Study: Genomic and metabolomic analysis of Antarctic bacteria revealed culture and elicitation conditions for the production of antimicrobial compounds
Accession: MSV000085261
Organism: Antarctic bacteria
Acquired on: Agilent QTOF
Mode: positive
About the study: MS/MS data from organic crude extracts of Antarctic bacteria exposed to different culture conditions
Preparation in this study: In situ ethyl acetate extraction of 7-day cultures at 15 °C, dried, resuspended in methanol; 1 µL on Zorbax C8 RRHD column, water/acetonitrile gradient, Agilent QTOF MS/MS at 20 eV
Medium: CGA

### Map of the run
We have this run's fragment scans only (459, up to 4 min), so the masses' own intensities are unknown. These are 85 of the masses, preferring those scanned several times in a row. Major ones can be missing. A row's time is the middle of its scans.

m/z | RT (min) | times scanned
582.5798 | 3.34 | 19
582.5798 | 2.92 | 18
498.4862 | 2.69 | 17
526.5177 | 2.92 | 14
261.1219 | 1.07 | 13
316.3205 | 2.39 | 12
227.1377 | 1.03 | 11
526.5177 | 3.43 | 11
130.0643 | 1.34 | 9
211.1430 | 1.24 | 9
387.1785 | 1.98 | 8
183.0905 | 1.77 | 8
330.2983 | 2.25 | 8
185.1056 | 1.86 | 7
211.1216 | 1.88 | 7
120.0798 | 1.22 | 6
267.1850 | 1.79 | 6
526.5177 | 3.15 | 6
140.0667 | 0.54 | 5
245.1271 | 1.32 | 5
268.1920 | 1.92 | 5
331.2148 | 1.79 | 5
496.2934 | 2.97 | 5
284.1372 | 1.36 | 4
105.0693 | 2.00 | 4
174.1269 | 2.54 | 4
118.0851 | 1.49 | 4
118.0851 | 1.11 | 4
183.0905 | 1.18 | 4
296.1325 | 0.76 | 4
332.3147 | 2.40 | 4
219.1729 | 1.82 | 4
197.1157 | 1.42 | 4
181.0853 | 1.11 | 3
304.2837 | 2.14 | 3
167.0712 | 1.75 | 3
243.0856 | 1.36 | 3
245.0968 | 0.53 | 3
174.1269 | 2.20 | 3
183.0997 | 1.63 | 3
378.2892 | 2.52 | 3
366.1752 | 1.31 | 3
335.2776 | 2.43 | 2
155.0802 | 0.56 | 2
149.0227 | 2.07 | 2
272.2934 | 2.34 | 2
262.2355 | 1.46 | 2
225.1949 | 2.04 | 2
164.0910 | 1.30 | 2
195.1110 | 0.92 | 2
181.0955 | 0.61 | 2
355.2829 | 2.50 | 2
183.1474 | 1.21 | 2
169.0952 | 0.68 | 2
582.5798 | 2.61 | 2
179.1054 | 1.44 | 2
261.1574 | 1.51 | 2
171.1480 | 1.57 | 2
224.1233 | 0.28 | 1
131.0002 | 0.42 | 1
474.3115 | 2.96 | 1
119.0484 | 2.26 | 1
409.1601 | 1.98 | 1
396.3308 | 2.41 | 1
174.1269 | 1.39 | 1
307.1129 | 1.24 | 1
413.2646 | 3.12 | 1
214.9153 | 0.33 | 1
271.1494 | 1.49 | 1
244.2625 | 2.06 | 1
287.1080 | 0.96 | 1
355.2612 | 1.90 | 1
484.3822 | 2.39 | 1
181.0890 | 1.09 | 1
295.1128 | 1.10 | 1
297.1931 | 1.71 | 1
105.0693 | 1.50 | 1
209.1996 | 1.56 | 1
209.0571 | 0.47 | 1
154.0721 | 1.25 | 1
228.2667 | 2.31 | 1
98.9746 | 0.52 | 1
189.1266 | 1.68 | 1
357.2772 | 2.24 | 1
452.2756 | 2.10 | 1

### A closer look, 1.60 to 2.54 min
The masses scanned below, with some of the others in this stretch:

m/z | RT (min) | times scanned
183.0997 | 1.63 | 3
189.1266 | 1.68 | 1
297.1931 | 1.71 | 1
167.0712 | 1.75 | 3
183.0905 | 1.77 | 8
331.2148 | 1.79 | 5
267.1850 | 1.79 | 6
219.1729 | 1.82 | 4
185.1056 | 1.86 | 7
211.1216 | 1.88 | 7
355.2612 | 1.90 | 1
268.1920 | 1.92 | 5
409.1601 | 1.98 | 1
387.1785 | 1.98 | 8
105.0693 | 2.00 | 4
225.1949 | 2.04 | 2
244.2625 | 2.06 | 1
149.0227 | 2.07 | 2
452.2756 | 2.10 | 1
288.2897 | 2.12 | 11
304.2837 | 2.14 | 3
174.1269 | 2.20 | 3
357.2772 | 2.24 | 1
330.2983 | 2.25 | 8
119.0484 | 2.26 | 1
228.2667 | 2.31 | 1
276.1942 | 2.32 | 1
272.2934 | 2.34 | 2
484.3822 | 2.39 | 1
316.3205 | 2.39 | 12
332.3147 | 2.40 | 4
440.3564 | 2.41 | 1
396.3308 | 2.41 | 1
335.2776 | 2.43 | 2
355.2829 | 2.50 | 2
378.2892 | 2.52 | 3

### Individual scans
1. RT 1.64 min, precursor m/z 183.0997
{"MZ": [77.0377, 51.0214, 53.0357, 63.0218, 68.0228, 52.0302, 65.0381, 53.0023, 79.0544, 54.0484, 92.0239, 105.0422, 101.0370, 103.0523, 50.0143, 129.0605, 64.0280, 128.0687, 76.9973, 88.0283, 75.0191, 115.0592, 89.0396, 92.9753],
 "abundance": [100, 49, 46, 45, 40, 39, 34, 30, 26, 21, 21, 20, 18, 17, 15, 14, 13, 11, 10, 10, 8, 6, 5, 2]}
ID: Ion C10H15O3+, likely [M+H]+ of C10H14O3; structure open. Confidence 0.93.
Peaks:
- 103.0523: C8H7+
- 101.0370: C8H5+
- 89.0396: C7H5+
- 79.0544: C6H7+
- 77.0377: C6H5+
- 65.0381: C5H5+
- 63.0218: C5H3+
- 53.0023: C3HO+
- 51.0214: C4H3+

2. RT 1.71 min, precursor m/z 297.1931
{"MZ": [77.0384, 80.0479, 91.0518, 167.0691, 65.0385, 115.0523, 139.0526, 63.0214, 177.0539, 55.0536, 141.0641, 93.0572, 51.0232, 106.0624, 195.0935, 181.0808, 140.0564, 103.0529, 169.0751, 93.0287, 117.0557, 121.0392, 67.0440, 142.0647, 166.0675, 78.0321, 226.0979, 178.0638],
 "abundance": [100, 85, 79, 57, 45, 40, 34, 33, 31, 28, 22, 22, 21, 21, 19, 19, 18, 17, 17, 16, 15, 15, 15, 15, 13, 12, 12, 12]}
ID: Ion C19H25N2O+, likely [M+H]+ of C19H24N2O; structure open. Confidence 0.89.
Peaks:
- 142.0647: C10H8N+
- 139.0526: C11H7+
- 121.0392: C6H5N2O+
- 115.0523: C9H7+
- 103.0529: C8H7+
- 80.0479: C5H6N+
- 78.0321: C5H4N+
- 77.0384: C6H5+
- 65.0385: C5H5+
- 63.0214: C5H3+
- 55.0536: C4H7+
- 51.0232: C4H3+

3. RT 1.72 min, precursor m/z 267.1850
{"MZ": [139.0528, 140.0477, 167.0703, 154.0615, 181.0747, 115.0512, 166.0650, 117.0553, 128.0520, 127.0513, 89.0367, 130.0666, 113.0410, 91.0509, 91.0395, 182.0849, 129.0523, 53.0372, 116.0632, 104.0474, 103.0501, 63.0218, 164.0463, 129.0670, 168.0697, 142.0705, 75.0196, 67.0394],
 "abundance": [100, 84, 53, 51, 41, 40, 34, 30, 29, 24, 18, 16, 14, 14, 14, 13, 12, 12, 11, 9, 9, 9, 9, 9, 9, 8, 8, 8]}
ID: Likely calcium adduct ion: CaC14H29NO+. Confidence 0.55.

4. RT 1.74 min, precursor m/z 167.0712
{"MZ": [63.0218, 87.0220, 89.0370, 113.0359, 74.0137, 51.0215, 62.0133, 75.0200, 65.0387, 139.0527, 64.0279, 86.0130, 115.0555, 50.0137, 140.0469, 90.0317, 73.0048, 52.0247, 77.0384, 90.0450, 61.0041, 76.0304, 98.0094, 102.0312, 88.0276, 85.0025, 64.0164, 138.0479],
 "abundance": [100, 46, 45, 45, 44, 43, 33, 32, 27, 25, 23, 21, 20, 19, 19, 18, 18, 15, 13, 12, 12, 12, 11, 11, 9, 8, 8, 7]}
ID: Small ions: 77.0384 C6H5+, 65.0387 C5H5+. Tentative formulas, best first: C9H11O3+, score 0.34. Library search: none.

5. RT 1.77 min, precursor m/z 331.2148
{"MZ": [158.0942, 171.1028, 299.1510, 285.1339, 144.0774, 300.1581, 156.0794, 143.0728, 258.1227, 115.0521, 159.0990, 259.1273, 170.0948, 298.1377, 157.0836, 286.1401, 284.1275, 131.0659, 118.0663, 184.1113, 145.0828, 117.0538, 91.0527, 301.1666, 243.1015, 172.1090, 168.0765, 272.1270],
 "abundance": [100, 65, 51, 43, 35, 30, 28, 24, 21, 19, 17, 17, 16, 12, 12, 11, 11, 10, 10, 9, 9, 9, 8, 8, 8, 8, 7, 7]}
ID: Ion formula probably C23H27N2+. Much of the strong signal is not assigned to this ion.

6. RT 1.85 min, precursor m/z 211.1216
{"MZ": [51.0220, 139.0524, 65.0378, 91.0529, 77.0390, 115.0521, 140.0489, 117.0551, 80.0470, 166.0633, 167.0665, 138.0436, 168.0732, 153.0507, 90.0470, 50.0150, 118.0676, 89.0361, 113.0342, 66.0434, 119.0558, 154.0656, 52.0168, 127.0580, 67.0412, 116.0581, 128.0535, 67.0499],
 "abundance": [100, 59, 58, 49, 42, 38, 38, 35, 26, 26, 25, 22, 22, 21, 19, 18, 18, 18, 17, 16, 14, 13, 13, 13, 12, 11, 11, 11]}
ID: Ion C14H15N2+, likely [M+H]+ of C14H14N2; structure open. Confidence 0.87.
Peaks:
- 166.0633: C12H8N+
- 154.0656: C11H8N+
- 140.0489: C10H6N+
- 139.0524: C11H7+
- 91.0529: C7H7+
- 77.0390: C6H5+
- 65.0378: C5H5+
- 52.0168: C3H2N+
- 51.0220: C4H3+
Chance of each structure for C14H14N2 [M+H]+:
- N,N-diphenylaziridin-1-amine, c1ccc(N(c2ccccc2)N2CC2)cc1 0.07
- 2-ethenyl-1,1-diphenylhydrazine, C=CNN(c1ccccc1)c1ccccc1 0.05
- other 0.88

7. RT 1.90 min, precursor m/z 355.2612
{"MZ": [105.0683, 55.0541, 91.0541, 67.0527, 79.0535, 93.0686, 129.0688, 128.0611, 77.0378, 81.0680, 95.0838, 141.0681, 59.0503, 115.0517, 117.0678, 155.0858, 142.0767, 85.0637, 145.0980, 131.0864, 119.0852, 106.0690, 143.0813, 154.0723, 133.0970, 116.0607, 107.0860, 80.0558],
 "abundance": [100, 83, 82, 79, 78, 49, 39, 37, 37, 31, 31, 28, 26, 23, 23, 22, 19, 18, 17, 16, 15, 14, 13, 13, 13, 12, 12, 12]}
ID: Ion formula probably C24H35O2+. Another ion of the same compound would help confirm this. Confidence 0.79.
Peaks:
- 155.0858: C12H11+
- 141.0681: C11H9+
- 131.0864: C10H11+
- 129.0688: C10H9+
- 119.0852: C9H11+
- 107.0860: C8H11+
- 105.0683: C8H9+
- 95.0838: C7H11+
- 93.0686: C7H9+
- 91.0541: C7H7+
- 85.0637: C5H9O+
- 81.0680: C6H9+
- 79.0535: C6H7+
- 77.0378: C6H5+
- 67.0527: C5H7+
- 59.0503: C3H7O+
- 55.0541: C4H7+

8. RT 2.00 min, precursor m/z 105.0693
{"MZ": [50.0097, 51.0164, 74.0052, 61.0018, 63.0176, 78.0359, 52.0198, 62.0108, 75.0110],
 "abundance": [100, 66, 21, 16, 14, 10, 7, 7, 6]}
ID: Composition C8H9+; not identified further. Much of the strong signal is not assigned to this ion.

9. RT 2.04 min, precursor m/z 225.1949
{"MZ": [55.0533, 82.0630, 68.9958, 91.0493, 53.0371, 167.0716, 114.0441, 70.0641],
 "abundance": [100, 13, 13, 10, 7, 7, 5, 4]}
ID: Ion formula probably C13H25N2O+. Confidence 0.52.
Peaks:
- 55.0533: C4H7+
- 53.0371: C4H5+
Chance of each structure for C13H24N2O [M+H]+:
- bis(azepan-1-yl)methanone, O=C(N1CCCCCC1)N1CCCCCC1 0.26
- other 0.74

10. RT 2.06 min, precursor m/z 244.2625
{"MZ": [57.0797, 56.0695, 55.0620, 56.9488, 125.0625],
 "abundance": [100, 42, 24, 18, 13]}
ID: Ion formula probably C15H34NO+. Much of the strong signal is not assigned to this ion.

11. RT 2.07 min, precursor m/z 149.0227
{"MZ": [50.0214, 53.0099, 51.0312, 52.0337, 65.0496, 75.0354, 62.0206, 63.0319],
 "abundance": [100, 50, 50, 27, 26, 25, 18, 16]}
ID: Ion formula probably C8H5O3+. A better scan would help confirm this. Much of the strong signal is not assigned to this ion.

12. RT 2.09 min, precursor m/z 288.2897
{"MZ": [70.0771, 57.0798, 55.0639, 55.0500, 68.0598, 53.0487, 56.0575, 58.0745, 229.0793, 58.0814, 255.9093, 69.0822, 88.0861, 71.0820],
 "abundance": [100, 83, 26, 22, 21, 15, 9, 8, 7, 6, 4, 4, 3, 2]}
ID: Composition C17H38NO2+; not identified further. A better scan would help confirm this. Much of the strong signal is not assigned to this ion.

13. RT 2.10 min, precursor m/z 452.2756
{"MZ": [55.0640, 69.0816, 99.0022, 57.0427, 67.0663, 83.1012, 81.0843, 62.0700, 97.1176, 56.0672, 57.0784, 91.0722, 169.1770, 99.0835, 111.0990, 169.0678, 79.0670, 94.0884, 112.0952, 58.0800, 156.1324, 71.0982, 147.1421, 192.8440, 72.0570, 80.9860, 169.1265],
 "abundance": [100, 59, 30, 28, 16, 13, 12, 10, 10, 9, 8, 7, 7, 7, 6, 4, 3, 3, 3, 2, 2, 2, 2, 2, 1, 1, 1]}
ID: Ion formula probably C21H43NO7P+. A better scan would help confirm this. Much of the strong signal is not assigned to this ion.

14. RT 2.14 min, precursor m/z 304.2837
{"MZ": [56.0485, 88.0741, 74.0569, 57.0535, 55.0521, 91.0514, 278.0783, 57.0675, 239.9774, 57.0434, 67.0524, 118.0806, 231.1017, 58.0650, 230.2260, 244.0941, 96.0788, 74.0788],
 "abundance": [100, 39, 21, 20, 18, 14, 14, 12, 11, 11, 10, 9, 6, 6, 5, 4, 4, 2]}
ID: Ion formula probably C17H38NO3+. A better scan would help confirm this. Confidence 0.78.
Peaks:
- 88.0741: C4H10NO+
- 67.0524: C5H7+
- 58.0650: C3H8N+
- 56.0485: C3H6N+

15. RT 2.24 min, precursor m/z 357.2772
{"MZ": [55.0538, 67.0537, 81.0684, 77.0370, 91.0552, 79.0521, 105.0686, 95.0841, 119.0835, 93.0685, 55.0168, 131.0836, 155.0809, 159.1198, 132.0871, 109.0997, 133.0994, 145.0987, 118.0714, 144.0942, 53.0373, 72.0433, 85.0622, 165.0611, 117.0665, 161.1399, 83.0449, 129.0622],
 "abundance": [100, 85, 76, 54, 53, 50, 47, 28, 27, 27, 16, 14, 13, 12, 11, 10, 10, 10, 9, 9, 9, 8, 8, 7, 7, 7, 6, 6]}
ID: Ion formula probably C24H37O2+. Confidence 0.56.
Peaks:
- 133.0994: C10H13+
- 131.0836: C10H11+
- 119.0835: C9H11+
- 109.0997: C8H13+
- 105.0686: C8H9+
- 95.0841: C7H11+
- 93.0685: C7H9+
- 91.0552: C7H7+
- 81.0684: C6H9+
- 77.0370: C6H5+
- 67.0537: C5H7+
- 55.0538: C4H7+
- 55.0168: C3H3O+
- 53.0373: C4H5+

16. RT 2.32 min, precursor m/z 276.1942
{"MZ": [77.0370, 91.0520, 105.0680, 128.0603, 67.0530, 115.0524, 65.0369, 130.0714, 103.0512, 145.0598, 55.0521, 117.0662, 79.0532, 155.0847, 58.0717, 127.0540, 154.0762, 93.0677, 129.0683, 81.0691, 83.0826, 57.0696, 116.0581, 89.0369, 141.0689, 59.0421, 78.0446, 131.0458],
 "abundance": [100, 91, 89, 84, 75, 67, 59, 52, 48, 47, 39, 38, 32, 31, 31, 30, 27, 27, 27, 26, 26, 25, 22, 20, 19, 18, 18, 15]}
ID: Composition C17H26NO2+; not identified further. Confidence 1.00.
Peaks:
- 141.0689: C11H9+
- 129.0683: C10H9+
- 127.0540: C10H7+
- 115.0524: C9H7+
- 105.0680: C8H9+
- 89.0369: C7H5+
- 81.0691: C6H9+
- 79.0532: C6H7+
- 77.0370: C6H5+
- 67.0530: C5H7+
- 65.0369: C5H5+
- 57.0696: C4H9+

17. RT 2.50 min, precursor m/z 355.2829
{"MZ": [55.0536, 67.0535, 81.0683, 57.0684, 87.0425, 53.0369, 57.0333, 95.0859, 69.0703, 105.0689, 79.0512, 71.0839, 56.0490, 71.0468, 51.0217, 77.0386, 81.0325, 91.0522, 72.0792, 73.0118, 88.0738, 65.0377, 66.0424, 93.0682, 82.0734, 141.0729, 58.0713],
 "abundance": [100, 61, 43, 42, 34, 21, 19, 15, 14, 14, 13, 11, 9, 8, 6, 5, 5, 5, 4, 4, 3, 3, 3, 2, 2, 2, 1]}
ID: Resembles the [M+H]+ spectrum of 1,2-dihydroxyheptadec-16-en-4-yl acetate (C=CCCCCCCCCCCCC(CC(O)CO)OC(C)=O, m/z 329.2686); the precursor differs by +C2H2. (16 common, 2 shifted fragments) That gives C21H38O4 ([M+H]+). Treat the relationship as a lead only.
Peaks:
- 105.0689: C8H9+
- 95.0859: C7H11+
- 93.0682: C7H9+
- 87.0425: C4H7O2+
- 81.0683: C6H9+
- 81.0325: C5H5O+
- 71.0839: C5H11+
- 69.0703: C5H9+
- 67.0535: C5H7+
- 65.0377: C5H5+
- 57.0684: C4H9+
- 57.0333: C3H5O+
- 55.0536: C4H7+
- 53.0369: C4H5+

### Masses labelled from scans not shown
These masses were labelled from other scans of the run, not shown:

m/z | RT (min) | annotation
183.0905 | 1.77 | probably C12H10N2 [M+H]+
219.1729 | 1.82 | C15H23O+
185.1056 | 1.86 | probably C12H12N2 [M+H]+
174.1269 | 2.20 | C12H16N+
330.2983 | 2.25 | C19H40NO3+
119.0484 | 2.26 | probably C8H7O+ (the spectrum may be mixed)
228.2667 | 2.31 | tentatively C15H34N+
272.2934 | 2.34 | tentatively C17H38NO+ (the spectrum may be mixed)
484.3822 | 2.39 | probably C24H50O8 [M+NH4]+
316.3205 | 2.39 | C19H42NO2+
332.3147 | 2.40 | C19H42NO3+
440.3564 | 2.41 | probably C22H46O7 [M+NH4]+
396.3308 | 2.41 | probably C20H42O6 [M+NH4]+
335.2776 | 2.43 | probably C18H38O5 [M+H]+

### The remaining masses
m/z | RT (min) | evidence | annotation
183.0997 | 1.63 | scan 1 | probably C10H14O3 [M+H]+
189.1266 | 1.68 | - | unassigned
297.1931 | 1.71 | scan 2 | probably C19H24N2O [M+H]+
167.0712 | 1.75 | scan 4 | unassigned
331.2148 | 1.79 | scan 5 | tentatively C23H27N2+ (the spectrum may be mixed)
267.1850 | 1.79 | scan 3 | probably a calcium adduct ion
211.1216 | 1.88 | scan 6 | probably C14H14N2 [M+H]+
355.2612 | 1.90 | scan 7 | tentatively C24H35O2+
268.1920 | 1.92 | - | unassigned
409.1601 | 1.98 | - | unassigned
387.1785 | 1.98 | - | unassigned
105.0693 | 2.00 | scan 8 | probably C8H9+ (the spectrum may be mixed)
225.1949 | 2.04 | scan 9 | tentatively C13H25N2O+
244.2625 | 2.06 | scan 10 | tentatively C15H34NO+ (the spectrum may be mixed)
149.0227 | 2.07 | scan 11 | tentatively C8H5O3+ (the spectrum may be mixed)
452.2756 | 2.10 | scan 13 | tentatively C21H43NO7P+ (the spectrum may be mixed)
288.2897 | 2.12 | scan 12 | probably C17H38NO2+ (the spectrum may be mixed)
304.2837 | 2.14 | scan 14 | tentatively C17H38NO3+
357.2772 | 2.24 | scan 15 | tentatively C24H37O2+
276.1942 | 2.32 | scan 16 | C17H26NO2+
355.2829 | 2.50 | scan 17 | probably C21H38O4 [M+H]+
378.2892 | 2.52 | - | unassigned